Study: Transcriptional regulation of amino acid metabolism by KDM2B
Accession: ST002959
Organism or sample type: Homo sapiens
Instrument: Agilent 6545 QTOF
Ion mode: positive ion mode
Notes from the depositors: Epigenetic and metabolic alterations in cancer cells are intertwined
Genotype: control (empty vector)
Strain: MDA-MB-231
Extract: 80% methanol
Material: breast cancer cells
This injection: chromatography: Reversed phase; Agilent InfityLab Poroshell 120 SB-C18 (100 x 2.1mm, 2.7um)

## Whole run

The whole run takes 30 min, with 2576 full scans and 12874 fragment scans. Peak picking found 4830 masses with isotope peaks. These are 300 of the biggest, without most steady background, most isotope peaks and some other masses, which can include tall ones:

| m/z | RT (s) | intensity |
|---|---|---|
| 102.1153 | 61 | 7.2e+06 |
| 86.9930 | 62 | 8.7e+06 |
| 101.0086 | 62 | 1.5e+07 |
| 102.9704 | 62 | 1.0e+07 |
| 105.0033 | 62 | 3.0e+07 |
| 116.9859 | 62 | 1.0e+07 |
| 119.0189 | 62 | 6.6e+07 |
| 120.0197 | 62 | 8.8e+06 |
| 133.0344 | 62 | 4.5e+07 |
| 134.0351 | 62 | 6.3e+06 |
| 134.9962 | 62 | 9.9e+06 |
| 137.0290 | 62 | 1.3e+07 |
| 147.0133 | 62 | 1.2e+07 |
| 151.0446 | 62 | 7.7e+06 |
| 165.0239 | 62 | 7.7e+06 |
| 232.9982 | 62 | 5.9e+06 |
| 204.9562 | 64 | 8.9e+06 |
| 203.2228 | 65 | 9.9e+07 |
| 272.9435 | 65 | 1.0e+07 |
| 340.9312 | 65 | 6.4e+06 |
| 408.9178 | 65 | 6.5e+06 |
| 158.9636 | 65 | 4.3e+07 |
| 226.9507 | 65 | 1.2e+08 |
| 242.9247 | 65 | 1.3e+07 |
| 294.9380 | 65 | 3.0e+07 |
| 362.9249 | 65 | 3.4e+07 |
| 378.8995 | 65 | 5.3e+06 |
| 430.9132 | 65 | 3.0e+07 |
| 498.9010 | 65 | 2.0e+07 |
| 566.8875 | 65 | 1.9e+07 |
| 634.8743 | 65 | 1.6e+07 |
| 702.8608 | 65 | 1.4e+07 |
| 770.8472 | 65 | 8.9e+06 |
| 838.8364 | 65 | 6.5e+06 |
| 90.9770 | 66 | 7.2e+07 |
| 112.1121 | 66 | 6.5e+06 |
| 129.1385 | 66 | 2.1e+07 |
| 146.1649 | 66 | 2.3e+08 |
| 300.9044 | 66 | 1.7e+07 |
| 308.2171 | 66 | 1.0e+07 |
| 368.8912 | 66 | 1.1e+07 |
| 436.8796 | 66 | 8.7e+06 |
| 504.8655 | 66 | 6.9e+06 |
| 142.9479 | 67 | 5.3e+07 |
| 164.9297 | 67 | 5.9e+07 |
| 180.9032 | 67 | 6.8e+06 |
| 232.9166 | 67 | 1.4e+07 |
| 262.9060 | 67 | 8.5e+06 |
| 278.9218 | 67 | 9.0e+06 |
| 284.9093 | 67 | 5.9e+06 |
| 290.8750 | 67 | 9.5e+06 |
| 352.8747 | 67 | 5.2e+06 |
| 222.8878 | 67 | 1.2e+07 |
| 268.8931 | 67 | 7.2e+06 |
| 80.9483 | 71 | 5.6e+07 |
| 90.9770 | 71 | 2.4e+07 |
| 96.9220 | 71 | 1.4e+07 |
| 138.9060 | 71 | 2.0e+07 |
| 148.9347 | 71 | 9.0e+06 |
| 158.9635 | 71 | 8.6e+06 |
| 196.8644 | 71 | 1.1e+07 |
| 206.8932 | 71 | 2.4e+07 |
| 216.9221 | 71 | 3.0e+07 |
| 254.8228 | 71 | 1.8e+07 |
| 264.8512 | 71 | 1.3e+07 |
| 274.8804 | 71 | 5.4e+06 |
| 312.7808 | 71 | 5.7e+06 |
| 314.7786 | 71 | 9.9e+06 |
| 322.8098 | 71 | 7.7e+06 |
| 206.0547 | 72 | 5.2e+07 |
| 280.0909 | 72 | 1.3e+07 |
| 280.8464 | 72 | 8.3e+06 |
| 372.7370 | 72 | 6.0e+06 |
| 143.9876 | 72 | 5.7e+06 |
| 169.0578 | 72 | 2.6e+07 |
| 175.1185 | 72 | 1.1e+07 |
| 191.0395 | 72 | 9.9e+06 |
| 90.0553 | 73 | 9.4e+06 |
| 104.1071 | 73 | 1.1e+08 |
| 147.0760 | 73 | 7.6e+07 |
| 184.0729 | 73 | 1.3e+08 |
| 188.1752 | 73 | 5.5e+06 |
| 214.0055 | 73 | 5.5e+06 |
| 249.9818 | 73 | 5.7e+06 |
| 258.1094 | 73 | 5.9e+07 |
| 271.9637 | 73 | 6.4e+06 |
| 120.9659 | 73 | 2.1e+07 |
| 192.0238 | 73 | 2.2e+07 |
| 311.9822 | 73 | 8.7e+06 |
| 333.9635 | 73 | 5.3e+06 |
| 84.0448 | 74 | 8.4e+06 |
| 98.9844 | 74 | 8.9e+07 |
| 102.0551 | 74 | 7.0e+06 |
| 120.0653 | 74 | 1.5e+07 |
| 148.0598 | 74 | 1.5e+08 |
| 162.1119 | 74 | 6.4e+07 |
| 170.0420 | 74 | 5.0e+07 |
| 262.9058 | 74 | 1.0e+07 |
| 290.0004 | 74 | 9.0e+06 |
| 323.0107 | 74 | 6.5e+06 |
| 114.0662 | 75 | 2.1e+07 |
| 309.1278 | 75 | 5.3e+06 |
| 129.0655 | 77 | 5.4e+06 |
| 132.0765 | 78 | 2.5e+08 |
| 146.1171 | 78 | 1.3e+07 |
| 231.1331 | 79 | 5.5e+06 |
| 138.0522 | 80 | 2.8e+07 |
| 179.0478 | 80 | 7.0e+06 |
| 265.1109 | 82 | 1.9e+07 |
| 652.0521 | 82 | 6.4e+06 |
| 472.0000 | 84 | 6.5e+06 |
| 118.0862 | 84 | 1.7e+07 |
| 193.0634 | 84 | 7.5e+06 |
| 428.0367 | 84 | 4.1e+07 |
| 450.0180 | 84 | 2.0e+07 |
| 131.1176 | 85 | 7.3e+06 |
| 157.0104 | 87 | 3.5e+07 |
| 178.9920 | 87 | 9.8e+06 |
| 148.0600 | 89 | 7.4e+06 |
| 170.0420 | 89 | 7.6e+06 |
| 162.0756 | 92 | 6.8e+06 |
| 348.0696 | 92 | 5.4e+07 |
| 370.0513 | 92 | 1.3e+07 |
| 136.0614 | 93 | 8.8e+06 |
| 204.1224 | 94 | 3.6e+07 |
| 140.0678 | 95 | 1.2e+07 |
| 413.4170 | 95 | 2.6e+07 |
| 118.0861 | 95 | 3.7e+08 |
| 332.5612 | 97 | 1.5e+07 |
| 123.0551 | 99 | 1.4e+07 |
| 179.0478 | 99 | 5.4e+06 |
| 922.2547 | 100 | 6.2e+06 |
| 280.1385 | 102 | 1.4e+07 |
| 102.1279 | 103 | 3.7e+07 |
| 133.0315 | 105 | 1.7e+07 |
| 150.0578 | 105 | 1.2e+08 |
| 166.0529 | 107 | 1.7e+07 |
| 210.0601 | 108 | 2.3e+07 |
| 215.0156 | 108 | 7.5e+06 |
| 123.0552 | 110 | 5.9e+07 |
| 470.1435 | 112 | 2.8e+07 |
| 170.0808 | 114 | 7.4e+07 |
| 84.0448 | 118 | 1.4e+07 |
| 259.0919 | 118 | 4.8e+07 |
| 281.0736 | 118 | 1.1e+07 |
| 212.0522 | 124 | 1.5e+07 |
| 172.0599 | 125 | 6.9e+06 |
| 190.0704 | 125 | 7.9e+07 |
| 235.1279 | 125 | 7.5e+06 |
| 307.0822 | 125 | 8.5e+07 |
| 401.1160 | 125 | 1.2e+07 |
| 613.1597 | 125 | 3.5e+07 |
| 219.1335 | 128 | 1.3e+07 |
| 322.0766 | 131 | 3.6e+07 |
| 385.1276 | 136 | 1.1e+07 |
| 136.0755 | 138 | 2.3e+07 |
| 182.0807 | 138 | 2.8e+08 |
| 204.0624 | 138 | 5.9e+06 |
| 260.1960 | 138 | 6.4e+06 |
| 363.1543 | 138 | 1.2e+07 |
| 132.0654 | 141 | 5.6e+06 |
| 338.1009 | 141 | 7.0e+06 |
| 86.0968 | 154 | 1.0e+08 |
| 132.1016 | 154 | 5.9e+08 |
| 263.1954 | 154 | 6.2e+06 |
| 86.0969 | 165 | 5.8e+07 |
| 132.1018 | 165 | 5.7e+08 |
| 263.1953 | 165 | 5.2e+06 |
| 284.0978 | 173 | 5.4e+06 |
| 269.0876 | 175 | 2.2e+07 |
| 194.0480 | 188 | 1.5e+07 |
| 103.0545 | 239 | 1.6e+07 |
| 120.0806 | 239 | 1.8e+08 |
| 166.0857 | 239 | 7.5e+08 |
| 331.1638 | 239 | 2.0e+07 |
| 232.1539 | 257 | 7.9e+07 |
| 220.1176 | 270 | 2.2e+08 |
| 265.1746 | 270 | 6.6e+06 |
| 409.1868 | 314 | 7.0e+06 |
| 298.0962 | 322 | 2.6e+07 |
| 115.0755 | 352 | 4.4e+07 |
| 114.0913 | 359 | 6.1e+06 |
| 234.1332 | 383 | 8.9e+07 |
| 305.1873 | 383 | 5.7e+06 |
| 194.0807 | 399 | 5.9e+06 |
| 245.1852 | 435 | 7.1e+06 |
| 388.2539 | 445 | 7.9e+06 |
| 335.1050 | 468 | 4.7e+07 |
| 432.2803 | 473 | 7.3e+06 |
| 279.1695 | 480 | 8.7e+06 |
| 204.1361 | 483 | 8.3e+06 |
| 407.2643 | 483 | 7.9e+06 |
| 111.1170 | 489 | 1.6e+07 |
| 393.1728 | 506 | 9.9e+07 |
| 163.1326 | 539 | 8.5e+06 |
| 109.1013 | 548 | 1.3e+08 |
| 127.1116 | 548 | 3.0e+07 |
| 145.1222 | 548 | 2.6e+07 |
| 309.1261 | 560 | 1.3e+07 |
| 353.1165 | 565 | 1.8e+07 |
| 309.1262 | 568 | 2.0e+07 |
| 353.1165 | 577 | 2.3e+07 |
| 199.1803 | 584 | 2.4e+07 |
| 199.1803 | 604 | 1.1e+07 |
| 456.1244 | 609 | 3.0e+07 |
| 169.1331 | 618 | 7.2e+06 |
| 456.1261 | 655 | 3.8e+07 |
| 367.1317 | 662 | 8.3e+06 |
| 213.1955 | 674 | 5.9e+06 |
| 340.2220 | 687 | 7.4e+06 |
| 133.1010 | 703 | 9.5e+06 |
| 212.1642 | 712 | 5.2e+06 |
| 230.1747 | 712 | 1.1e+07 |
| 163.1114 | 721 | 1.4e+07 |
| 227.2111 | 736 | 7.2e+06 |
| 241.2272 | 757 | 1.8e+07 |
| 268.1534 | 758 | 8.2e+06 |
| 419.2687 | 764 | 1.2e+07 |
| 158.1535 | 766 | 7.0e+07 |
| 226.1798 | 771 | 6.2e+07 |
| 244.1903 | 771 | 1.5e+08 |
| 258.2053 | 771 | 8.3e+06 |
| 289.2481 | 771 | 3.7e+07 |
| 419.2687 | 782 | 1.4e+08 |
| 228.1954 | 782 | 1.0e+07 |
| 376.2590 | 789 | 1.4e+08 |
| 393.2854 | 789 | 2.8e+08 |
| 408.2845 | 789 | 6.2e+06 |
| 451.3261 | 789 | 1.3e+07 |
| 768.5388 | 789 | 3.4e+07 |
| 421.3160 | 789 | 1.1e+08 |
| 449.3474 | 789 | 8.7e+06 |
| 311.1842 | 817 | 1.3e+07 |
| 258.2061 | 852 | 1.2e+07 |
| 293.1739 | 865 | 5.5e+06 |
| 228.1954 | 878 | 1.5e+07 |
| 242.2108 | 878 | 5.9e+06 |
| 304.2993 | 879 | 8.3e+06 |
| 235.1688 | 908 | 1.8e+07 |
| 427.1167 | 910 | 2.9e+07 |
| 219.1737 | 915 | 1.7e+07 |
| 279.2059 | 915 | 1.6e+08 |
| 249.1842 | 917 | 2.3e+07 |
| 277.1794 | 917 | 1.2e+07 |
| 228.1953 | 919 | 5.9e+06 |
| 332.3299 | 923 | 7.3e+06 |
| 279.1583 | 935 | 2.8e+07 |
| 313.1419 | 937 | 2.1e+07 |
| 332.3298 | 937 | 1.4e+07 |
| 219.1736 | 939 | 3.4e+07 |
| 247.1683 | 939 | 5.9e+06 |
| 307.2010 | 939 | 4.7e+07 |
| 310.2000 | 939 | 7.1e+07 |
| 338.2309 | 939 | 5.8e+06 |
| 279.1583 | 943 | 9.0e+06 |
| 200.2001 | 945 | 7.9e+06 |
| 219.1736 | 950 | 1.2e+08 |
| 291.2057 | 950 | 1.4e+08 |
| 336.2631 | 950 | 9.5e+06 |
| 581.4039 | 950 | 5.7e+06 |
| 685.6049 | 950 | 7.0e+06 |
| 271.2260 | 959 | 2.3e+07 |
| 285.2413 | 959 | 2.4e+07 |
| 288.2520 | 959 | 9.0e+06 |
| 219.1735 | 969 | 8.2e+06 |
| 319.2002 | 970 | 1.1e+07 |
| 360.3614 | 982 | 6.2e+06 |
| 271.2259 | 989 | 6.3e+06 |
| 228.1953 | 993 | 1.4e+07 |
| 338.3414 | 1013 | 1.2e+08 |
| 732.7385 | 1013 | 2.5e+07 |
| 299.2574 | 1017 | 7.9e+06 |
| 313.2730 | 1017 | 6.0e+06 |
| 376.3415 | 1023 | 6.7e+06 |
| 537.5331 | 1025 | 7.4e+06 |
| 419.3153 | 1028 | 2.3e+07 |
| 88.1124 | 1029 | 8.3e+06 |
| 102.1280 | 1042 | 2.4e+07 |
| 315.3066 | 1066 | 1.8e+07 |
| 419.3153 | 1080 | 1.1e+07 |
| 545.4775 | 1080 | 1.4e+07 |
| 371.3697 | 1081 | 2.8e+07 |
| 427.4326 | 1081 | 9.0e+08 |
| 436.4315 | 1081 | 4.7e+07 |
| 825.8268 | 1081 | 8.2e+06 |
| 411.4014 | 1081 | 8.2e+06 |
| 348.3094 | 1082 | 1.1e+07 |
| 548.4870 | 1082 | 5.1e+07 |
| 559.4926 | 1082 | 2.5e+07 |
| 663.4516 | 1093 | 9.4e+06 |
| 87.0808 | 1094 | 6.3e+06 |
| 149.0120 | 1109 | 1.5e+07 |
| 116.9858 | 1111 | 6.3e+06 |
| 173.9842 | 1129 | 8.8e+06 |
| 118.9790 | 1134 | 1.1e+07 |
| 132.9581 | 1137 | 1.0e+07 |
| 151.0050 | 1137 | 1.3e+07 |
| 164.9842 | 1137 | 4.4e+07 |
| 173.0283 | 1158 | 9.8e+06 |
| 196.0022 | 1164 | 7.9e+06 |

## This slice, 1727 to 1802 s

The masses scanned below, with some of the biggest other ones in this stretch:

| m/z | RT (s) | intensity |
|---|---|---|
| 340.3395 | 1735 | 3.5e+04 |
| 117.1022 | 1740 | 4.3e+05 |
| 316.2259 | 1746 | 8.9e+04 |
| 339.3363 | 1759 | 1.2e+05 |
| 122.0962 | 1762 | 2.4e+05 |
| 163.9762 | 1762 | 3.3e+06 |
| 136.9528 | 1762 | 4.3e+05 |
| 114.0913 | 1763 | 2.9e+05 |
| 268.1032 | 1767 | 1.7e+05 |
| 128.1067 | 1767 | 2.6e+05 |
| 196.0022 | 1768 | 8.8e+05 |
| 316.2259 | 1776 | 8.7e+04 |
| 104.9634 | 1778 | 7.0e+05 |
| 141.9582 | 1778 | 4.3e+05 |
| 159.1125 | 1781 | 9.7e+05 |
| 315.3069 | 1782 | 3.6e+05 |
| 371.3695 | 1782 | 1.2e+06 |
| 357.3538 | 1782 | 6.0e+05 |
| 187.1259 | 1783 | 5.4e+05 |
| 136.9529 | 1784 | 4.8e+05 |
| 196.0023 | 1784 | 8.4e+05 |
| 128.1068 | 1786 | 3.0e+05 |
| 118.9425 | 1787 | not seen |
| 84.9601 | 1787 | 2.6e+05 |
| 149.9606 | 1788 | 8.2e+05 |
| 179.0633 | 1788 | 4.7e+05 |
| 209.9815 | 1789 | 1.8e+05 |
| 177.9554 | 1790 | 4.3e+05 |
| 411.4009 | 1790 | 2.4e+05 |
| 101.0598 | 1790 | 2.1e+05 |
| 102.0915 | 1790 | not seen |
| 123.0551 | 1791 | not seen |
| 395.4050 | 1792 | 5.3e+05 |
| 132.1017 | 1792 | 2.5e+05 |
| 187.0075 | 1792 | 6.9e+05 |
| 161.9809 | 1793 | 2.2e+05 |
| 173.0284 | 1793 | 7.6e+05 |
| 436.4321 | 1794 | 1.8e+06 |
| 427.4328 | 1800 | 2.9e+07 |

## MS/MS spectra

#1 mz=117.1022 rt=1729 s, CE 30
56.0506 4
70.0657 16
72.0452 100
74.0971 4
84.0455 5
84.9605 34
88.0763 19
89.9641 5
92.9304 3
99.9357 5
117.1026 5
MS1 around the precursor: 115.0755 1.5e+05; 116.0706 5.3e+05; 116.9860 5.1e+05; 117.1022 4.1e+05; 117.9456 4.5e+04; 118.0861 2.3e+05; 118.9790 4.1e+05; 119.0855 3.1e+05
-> C5H13N2O+; most likely C5H12N2O as [M+H]+. No structure assigned. The spectrum may be mixed.
Possible structures for C5H12N2O [M+H]+ (probability): Tetramethylurea, CN(C)C(=O)N(C)C (56%); none of these (44%)
Peaks: 117.1026 C5H13N2O+ (precursor); 88.0763 C4H10NO+ loss of CH3N; 72.0452 C3H6NO+ loss of C2H7N; 70.0657 C4H8N+ loss of CH5NO; 56.0506 C3H6N+ loss of C2H7NO

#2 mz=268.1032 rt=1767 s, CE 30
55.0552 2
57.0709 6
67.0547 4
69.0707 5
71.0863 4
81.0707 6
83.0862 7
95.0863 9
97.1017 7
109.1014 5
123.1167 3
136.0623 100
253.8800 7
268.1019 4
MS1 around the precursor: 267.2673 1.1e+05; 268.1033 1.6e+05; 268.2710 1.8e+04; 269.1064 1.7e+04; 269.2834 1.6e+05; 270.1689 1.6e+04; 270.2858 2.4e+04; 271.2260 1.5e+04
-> [M+H]+ of C10H13N5O4; best candidate, uncertain: Adenosine, Nc1ncnc2c1ncn2C1OC(CO)C(O)C1O. Likely class: Purine nucleosides.
Possible structures for C10H13N5O4 [M+H]+ (probability): Adenosine, Nc1ncnc2c1ncn2C1OC(CO)C(O)C1O (54%); none of these (46%)
Peaks: 268.1019 C10H14N5O4+ (precursor); 136.0623 C5H6N5+; 97.1017 C7H13+; 95.0863 C7H11+; 83.0862 C6H11+; 81.0707 C6H9+; 71.0863 C5H11+; 69.0707 C5H9+; 67.0547 C5H7+; 57.0709 C4H9+

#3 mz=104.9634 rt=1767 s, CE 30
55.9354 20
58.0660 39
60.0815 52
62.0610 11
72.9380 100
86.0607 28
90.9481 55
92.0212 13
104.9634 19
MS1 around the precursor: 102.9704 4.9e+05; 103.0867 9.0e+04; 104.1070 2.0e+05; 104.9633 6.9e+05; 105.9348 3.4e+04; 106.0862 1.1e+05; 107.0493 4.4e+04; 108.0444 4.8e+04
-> Reads as iron adduct ion (FeCH5O2+).

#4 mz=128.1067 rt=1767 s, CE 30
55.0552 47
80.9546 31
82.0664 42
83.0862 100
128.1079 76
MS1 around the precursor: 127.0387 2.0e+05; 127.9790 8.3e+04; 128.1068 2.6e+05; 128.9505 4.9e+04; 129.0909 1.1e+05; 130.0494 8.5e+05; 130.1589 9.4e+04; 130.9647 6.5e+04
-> [M+H]+ of C7H13NO; a weak lead is N-Cyclohexylformamide, O=CNC1CCCCC1 or something close to it. Likely class: Carboxylic acids and derivatives.
Possible structures for C7H13NO [M+H]+ (probability): N-Cyclohexylformamide, O=CNC1CCCCC1 (48%); Cyclohexanecarboxamide, NC(=O)C1CCCCC1 (10%); none of these (42%)
Peaks: 128.1079 C7H14NO+ (precursor); 83.0862 C6H11+ loss of CH3NO; 82.0664 C5H8N+ loss of C2H6O; 55.0552 C4H7+ loss of C3H7NO

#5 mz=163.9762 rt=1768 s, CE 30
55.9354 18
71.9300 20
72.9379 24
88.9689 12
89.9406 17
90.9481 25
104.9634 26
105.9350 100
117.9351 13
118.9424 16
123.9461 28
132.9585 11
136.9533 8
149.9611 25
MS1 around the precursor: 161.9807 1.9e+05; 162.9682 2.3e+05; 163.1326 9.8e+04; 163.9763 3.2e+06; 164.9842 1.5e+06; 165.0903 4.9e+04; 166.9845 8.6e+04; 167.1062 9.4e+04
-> Likely inorganic or metal-containing ion.

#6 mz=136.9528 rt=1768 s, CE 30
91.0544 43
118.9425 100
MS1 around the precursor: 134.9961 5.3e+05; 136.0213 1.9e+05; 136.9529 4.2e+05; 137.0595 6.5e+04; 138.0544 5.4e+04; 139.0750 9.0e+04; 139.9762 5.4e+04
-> Reads as iron adduct ion (FeCH5O4+). A better scan would help confirm this.

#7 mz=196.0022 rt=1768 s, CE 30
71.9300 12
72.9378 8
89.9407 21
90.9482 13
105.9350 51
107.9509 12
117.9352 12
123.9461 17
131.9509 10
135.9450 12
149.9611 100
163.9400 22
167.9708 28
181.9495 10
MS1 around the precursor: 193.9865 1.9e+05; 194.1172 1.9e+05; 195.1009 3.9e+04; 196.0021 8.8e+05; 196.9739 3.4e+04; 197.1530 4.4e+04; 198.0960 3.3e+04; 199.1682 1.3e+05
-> Likely inorganic or metal-containing ion.

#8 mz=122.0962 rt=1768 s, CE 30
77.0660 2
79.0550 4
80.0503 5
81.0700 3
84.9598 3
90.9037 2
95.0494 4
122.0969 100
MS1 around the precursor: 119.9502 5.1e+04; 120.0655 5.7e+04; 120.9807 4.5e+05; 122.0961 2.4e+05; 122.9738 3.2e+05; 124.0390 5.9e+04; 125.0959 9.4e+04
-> Tentative composition C8H12N+.

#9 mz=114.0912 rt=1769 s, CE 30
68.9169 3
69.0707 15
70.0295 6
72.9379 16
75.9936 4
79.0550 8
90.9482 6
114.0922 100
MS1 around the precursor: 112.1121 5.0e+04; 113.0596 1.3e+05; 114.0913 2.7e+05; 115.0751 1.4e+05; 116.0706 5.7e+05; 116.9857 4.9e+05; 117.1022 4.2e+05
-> C6H12NO+; most likely C6H11NO as [M+H]+. No structure assigned.
Possible structures (probability): Aminocaproic acid, NCCCCCC(=O)O as [M+H-H2O]+ (11%); Caprolactam, OC1=NCCCCC1 as [M+H]+ (9%); Leucine, CC(C)CC(N)C(=O)O as [M+H-H2O]+ (4%); none of these (76%)
Peaks: 114.0922 C6H12NO+ (precursor); 79.0550 C6H7+ loss of H2O + NH3; 70.0295 C3H4NO+ loss of C3H8; 69.0707 C5H9+ loss of CH3NO

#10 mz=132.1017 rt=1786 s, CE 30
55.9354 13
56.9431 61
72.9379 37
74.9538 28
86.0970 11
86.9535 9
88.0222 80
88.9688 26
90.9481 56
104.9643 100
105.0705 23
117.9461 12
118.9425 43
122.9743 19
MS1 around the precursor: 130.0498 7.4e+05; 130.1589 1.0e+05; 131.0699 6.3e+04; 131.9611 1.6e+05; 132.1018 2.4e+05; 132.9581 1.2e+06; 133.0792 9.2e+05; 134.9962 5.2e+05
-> The ion is C6H14NO2+. Some main peaks are unassigned, so the spectrum may be mixed.

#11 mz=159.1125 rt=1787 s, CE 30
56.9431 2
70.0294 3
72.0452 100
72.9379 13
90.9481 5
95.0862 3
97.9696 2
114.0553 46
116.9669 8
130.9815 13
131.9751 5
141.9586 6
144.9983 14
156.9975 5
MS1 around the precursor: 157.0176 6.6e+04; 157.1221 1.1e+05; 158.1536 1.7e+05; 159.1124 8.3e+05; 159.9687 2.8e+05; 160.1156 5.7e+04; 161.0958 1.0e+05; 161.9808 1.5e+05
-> [M+H]+ of C7H14N2O2; a weak lead is N,N-dimethylmorpholine-4-carboxamide, CN(C)C(=O)N1CCOCC1 or something close to it.
Possible structures for C7H14N2O2 [M+H]+ (probability): N,N-dimethylmorpholine-4-carboxamide, CN(C)C(=O)N1CCOCC1 (48%); none of these (52%)
Peaks: 114.0553 C5H8NO2+ loss of C2H7N; 72.0452 C3H6NO+ loss of C4H9NO

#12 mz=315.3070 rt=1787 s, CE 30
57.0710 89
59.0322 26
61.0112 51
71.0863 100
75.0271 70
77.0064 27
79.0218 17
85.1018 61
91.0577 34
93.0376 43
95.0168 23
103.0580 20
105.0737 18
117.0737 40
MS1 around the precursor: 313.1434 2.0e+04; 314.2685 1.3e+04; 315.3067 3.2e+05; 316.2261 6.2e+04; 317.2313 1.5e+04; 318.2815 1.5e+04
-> By mass alone: 85.1018 C6H13+.

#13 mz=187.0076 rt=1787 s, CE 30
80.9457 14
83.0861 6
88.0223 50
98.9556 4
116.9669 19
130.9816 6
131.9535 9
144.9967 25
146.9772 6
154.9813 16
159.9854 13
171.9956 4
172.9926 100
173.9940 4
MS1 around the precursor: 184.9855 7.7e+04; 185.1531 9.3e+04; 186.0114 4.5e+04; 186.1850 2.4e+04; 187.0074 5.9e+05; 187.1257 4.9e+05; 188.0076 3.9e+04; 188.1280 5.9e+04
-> Precursor loses CH4O to 154.9813.

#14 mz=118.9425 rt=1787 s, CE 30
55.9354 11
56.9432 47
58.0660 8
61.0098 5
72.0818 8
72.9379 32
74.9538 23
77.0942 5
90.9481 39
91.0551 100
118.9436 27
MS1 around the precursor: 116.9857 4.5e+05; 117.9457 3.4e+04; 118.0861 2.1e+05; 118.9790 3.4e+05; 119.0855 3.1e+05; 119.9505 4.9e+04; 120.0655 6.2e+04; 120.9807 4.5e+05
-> Reads as iron adduct ion (FeCH3O3+).

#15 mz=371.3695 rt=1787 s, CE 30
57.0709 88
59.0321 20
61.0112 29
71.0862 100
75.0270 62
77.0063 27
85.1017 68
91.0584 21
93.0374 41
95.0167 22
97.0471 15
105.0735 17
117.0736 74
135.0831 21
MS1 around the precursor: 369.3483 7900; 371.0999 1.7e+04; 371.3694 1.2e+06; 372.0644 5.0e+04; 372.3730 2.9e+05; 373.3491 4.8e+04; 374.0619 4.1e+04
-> By mass alone: 85.1017 C6H13+, 71.0862 C5H11+.

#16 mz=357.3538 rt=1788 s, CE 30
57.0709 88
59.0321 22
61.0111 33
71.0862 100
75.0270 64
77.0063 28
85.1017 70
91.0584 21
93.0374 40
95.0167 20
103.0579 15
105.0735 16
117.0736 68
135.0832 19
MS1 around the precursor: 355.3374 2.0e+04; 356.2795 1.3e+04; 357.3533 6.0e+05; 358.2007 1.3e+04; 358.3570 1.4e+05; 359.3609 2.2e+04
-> By mass alone: 85.1017 C6H13+, 71.0862 C5H11+.

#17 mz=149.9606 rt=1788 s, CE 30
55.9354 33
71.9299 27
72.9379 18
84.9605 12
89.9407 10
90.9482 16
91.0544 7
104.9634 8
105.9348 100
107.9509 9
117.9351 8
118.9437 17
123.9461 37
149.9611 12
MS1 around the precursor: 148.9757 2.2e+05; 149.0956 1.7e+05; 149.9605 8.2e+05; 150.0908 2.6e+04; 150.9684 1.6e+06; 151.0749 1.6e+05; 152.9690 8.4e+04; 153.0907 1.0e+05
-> Likely inorganic or metal-containing ion.

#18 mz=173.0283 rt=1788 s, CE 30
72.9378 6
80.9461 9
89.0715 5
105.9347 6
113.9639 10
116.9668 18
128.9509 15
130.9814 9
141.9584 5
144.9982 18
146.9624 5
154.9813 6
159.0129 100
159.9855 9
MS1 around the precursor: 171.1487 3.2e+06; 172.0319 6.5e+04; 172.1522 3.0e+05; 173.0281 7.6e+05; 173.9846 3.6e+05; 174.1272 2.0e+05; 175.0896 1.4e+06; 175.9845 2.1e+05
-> Likely inorganic or metal-containing ion.

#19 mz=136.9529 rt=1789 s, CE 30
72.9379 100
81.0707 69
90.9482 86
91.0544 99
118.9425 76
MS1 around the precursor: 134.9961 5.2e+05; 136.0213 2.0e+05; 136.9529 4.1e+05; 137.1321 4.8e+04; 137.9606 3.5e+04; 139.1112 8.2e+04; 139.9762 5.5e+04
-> Likely inorganic or metal-containing ion.

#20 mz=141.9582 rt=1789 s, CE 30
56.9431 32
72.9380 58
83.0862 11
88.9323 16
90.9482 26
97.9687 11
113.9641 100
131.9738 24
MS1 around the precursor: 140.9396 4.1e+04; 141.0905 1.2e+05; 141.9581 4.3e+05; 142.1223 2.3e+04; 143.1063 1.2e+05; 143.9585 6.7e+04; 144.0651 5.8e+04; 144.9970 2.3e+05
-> Likely inorganic or metal-containing ion.

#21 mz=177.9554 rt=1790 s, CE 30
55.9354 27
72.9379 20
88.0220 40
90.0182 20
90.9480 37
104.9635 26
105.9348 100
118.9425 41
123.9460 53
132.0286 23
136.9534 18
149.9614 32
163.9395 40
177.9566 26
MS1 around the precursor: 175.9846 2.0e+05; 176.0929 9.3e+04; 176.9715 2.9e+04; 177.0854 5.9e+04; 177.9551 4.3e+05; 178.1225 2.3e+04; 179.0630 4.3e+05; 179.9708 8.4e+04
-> Likely inorganic or metal-containing ion.

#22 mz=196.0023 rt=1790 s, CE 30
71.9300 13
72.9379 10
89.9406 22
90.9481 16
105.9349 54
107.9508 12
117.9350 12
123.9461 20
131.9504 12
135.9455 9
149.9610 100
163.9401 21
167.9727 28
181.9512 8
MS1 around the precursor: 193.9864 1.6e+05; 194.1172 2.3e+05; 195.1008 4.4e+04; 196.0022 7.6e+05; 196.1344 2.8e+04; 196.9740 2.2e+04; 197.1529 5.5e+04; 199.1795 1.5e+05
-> Likely inorganic or metal-containing ion.

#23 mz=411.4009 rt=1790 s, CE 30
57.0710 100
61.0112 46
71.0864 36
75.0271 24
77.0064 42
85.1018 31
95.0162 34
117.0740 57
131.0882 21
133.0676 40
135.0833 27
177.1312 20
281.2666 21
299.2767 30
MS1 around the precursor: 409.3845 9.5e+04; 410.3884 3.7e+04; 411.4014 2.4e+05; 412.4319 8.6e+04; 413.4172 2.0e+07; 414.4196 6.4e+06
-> By mass alone: 85.1018 C6H13+.

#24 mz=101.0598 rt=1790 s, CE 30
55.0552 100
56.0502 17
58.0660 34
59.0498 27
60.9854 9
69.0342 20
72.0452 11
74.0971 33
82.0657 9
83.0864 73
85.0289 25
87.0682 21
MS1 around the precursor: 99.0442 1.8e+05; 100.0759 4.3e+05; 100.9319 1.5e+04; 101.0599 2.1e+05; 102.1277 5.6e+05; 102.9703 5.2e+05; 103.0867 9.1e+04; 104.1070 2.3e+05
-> Tentative composition C5H9O2+. The call may need more than this one scan.

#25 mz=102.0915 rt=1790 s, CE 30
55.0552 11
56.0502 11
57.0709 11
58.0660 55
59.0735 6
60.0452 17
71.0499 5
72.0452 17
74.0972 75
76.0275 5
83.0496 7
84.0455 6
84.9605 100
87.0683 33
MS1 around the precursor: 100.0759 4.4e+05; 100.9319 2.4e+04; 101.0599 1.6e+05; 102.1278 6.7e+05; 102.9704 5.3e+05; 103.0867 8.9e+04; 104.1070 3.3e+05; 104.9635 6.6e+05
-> Tentative composition C5H12NO+.
Peaks: 74.0972 C4H12N+ loss of CO; 72.0452 C3H6NO+ loss of C2H6; 71.0499 C4H7O+ loss of CH5N; 60.0452 C2H6NO+ loss of C3H6; 58.0660 C3H8N+ loss of C2H4O; 57.0709 C4H9+ loss of CH3NO; 56.0502 C3H6N+ loss of C2H6O; 55.0552 C4H7+ loss of CH5NO

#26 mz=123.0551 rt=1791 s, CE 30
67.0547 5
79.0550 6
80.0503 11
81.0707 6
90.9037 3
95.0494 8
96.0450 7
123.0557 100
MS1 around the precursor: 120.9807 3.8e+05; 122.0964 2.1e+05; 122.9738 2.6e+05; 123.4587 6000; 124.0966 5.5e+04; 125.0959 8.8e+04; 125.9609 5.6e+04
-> [M+H]+ of C6H6N2O; best candidate, uncertain: Nicotinamide, NC(=O)c1cccnc1.

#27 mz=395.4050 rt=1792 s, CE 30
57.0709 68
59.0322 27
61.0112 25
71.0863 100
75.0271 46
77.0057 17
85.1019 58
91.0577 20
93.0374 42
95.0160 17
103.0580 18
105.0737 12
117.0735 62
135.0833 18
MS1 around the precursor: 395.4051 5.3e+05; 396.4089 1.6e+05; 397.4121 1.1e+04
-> By mass alone: 85.1019 C6H13+.

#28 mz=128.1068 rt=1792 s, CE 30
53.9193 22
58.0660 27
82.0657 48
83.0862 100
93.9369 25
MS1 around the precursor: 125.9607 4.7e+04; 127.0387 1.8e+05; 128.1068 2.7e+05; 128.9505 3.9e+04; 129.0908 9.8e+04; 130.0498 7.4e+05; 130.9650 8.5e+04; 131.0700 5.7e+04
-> C7H14NO+; most likely C7H13NO as [M+H]+. No structure assigned.
Possible structures for C7H13NO [M+H]+ (probability): N-Cyclohexylformamide, O=CNC1CCCCC1 (41%); Cyclohexanecarboxamide, NC(=O)C1CCCCC1 (23%); 5-ethyl-3-methylpyrrolidin-2-one, CCC1CC(C)C(=O)N1 (4%); none of these (32%)
Peaks: 83.0862 C6H11+ loss of CH3NO; 82.0657 C5H8N+ loss of C2H6O; 58.0660 C3H8N+ loss of C4H6O

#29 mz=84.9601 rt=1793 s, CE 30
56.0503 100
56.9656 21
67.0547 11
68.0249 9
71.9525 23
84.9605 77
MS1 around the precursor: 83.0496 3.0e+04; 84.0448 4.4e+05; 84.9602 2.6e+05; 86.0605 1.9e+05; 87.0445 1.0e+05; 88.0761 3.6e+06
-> Precursor loses CO to 56.9656.

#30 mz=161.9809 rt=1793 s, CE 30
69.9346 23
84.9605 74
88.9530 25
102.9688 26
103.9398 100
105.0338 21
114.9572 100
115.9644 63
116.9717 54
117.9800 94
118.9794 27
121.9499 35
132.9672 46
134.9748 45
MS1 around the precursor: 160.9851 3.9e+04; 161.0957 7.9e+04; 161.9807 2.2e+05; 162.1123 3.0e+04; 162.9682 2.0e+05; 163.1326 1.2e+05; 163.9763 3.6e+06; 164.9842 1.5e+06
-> Likely inorganic or metal-containing ion.

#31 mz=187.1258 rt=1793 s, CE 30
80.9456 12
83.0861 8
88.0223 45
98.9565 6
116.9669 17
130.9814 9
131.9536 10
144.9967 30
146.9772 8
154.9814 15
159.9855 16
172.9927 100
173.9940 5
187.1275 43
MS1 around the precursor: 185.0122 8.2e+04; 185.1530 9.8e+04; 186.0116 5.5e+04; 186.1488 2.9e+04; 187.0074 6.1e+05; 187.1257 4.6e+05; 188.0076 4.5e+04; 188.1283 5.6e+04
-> C9H19N2S+; most likely C9H18N2S as [M+H]+. No structure assigned. Some main peaks are unassigned, so the spectrum may be mixed. The spectrum may be mixed.

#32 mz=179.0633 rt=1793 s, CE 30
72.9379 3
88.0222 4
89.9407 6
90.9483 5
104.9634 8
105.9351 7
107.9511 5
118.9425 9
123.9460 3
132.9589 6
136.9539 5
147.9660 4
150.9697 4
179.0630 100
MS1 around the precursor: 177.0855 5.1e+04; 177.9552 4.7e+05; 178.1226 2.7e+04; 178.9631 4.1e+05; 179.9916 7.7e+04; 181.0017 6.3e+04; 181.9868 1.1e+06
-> Likely inorganic or metal-containing ion.

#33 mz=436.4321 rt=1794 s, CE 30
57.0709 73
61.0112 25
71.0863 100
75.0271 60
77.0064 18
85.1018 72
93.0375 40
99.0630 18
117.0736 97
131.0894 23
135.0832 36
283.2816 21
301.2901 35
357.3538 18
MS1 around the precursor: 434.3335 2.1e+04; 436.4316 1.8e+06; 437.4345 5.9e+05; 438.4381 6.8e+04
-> By mass alone: 85.1018 C6H13+.

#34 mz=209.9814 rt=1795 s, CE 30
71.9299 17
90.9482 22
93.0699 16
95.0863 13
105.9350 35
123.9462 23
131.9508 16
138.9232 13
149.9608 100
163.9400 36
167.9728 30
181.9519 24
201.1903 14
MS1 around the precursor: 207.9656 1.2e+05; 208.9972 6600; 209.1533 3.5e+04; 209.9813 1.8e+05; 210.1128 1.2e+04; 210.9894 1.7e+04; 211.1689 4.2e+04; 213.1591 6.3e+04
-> Likely inorganic or metal-containing ion.

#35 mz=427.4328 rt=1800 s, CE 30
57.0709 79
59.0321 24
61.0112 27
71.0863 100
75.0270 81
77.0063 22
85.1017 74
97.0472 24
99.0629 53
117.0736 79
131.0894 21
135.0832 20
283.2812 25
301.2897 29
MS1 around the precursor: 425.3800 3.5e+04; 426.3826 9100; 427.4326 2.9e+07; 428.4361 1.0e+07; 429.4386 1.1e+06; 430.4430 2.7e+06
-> By mass alone: 85.1017 C6H13+, 71.0863 C5H11+.

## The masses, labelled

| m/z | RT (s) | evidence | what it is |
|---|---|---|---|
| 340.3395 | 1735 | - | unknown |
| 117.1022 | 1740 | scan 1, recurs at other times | probably C5H12N2O [M+H]+ (the spectrum may be mixed) (perhaps background, or a peak's tail) |
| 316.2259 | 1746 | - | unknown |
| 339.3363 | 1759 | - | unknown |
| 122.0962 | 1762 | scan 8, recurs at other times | tentatively C8H12N+ (perhaps background, or a peak's tail) |
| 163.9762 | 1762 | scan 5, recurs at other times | probably an inorganic or metal-containing ion (perhaps background, or a peak's tail) |
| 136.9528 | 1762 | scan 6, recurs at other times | probably an iron adduct ion (perhaps background, or a peak's tail) |
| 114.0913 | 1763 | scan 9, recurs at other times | probably C6H11NO [M+H]+ (perhaps background, or a peak's tail) |
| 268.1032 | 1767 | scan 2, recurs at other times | tentatively Adenosine, C10H13N5O4 [M+H]+ (perhaps background, or a peak's tail) |
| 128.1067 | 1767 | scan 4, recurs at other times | tentatively N-Cyclohexylformamide or an isomer, C7H13NO [M+H]+ (perhaps background, or a peak's tail) |
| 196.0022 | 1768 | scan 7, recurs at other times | probably an inorganic or metal-containing ion (perhaps background, or a peak's tail) |
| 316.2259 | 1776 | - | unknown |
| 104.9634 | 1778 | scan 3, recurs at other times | probably an iron adduct ion (perhaps background, or a peak's tail) |
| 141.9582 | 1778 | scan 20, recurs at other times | probably an inorganic or metal-containing ion (perhaps background, or a peak's tail) |
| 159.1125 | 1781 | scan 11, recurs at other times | tentatively N,N-dimethylmorpholine-4-carboxamide or an isomer, C7H14N2O2 [M+H]+ (perhaps background, or a peak's tail) |
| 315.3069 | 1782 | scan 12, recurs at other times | unknown (perhaps background, or a peak's tail) |
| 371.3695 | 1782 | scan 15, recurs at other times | unknown (perhaps background, or a peak's tail) |
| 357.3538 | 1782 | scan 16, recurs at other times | unknown (perhaps background, or a peak's tail) |
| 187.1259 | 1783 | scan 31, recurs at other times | probably C9H18N2S [M+H]+ (the spectrum may be mixed) (perhaps background, or a peak's tail) |
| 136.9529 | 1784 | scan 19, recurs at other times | probably an inorganic or metal-containing ion (perhaps background, or a peak's tail) |
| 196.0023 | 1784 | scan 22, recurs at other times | probably an inorganic or metal-containing ion (perhaps background, or a peak's tail) |
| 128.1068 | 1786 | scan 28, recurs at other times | probably C7H13NO [M+H]+ (perhaps background, or a peak's tail) |
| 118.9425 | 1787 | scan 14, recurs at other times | probably an iron adduct ion (not in the survey scan, so doubtful) (perhaps background, or a peak's tail) |
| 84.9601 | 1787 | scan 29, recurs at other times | unknown (perhaps background, or a peak's tail) |
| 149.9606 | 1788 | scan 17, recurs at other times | probably an inorganic or metal-containing ion (perhaps background, or a peak's tail) |
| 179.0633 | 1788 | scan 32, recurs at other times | probably an inorganic or metal-containing ion (perhaps background, or a peak's tail) |
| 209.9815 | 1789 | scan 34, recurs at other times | probably an inorganic or metal-containing ion (perhaps background, or a peak's tail) |
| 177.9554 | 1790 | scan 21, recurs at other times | probably an inorganic or metal-containing ion (perhaps background, or a peak's tail) |
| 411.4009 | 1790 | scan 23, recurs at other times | unknown (perhaps background, or a peak's tail) |
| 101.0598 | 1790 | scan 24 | tentatively C5H9O2+ |
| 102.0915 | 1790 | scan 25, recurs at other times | tentatively C5H12NO+ (not in the survey scan, so doubtful) (perhaps background, or a peak's tail) |
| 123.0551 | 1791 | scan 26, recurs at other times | tentatively Nicotinamide, C6H6N2O [M+H]+ (not in the survey scan, so doubtful) (perhaps background, or a peak's tail) |
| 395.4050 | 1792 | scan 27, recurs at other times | unknown (perhaps background, or a peak's tail) |
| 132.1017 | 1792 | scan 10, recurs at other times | probably C6H14NO2+ (the spectrum may be mixed) (perhaps background, or a peak's tail) |
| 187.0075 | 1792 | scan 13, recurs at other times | unknown (perhaps background, or a peak's tail) |
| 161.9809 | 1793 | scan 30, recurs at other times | probably an inorganic or metal-containing ion (perhaps background, or a peak's tail) |
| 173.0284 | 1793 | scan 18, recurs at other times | probably an inorganic or metal-containing ion (perhaps background, or a peak's tail) |
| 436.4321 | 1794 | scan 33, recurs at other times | unknown (perhaps background, or a peak's tail) |
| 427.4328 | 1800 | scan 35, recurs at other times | unknown (perhaps background, or a peak's tail) |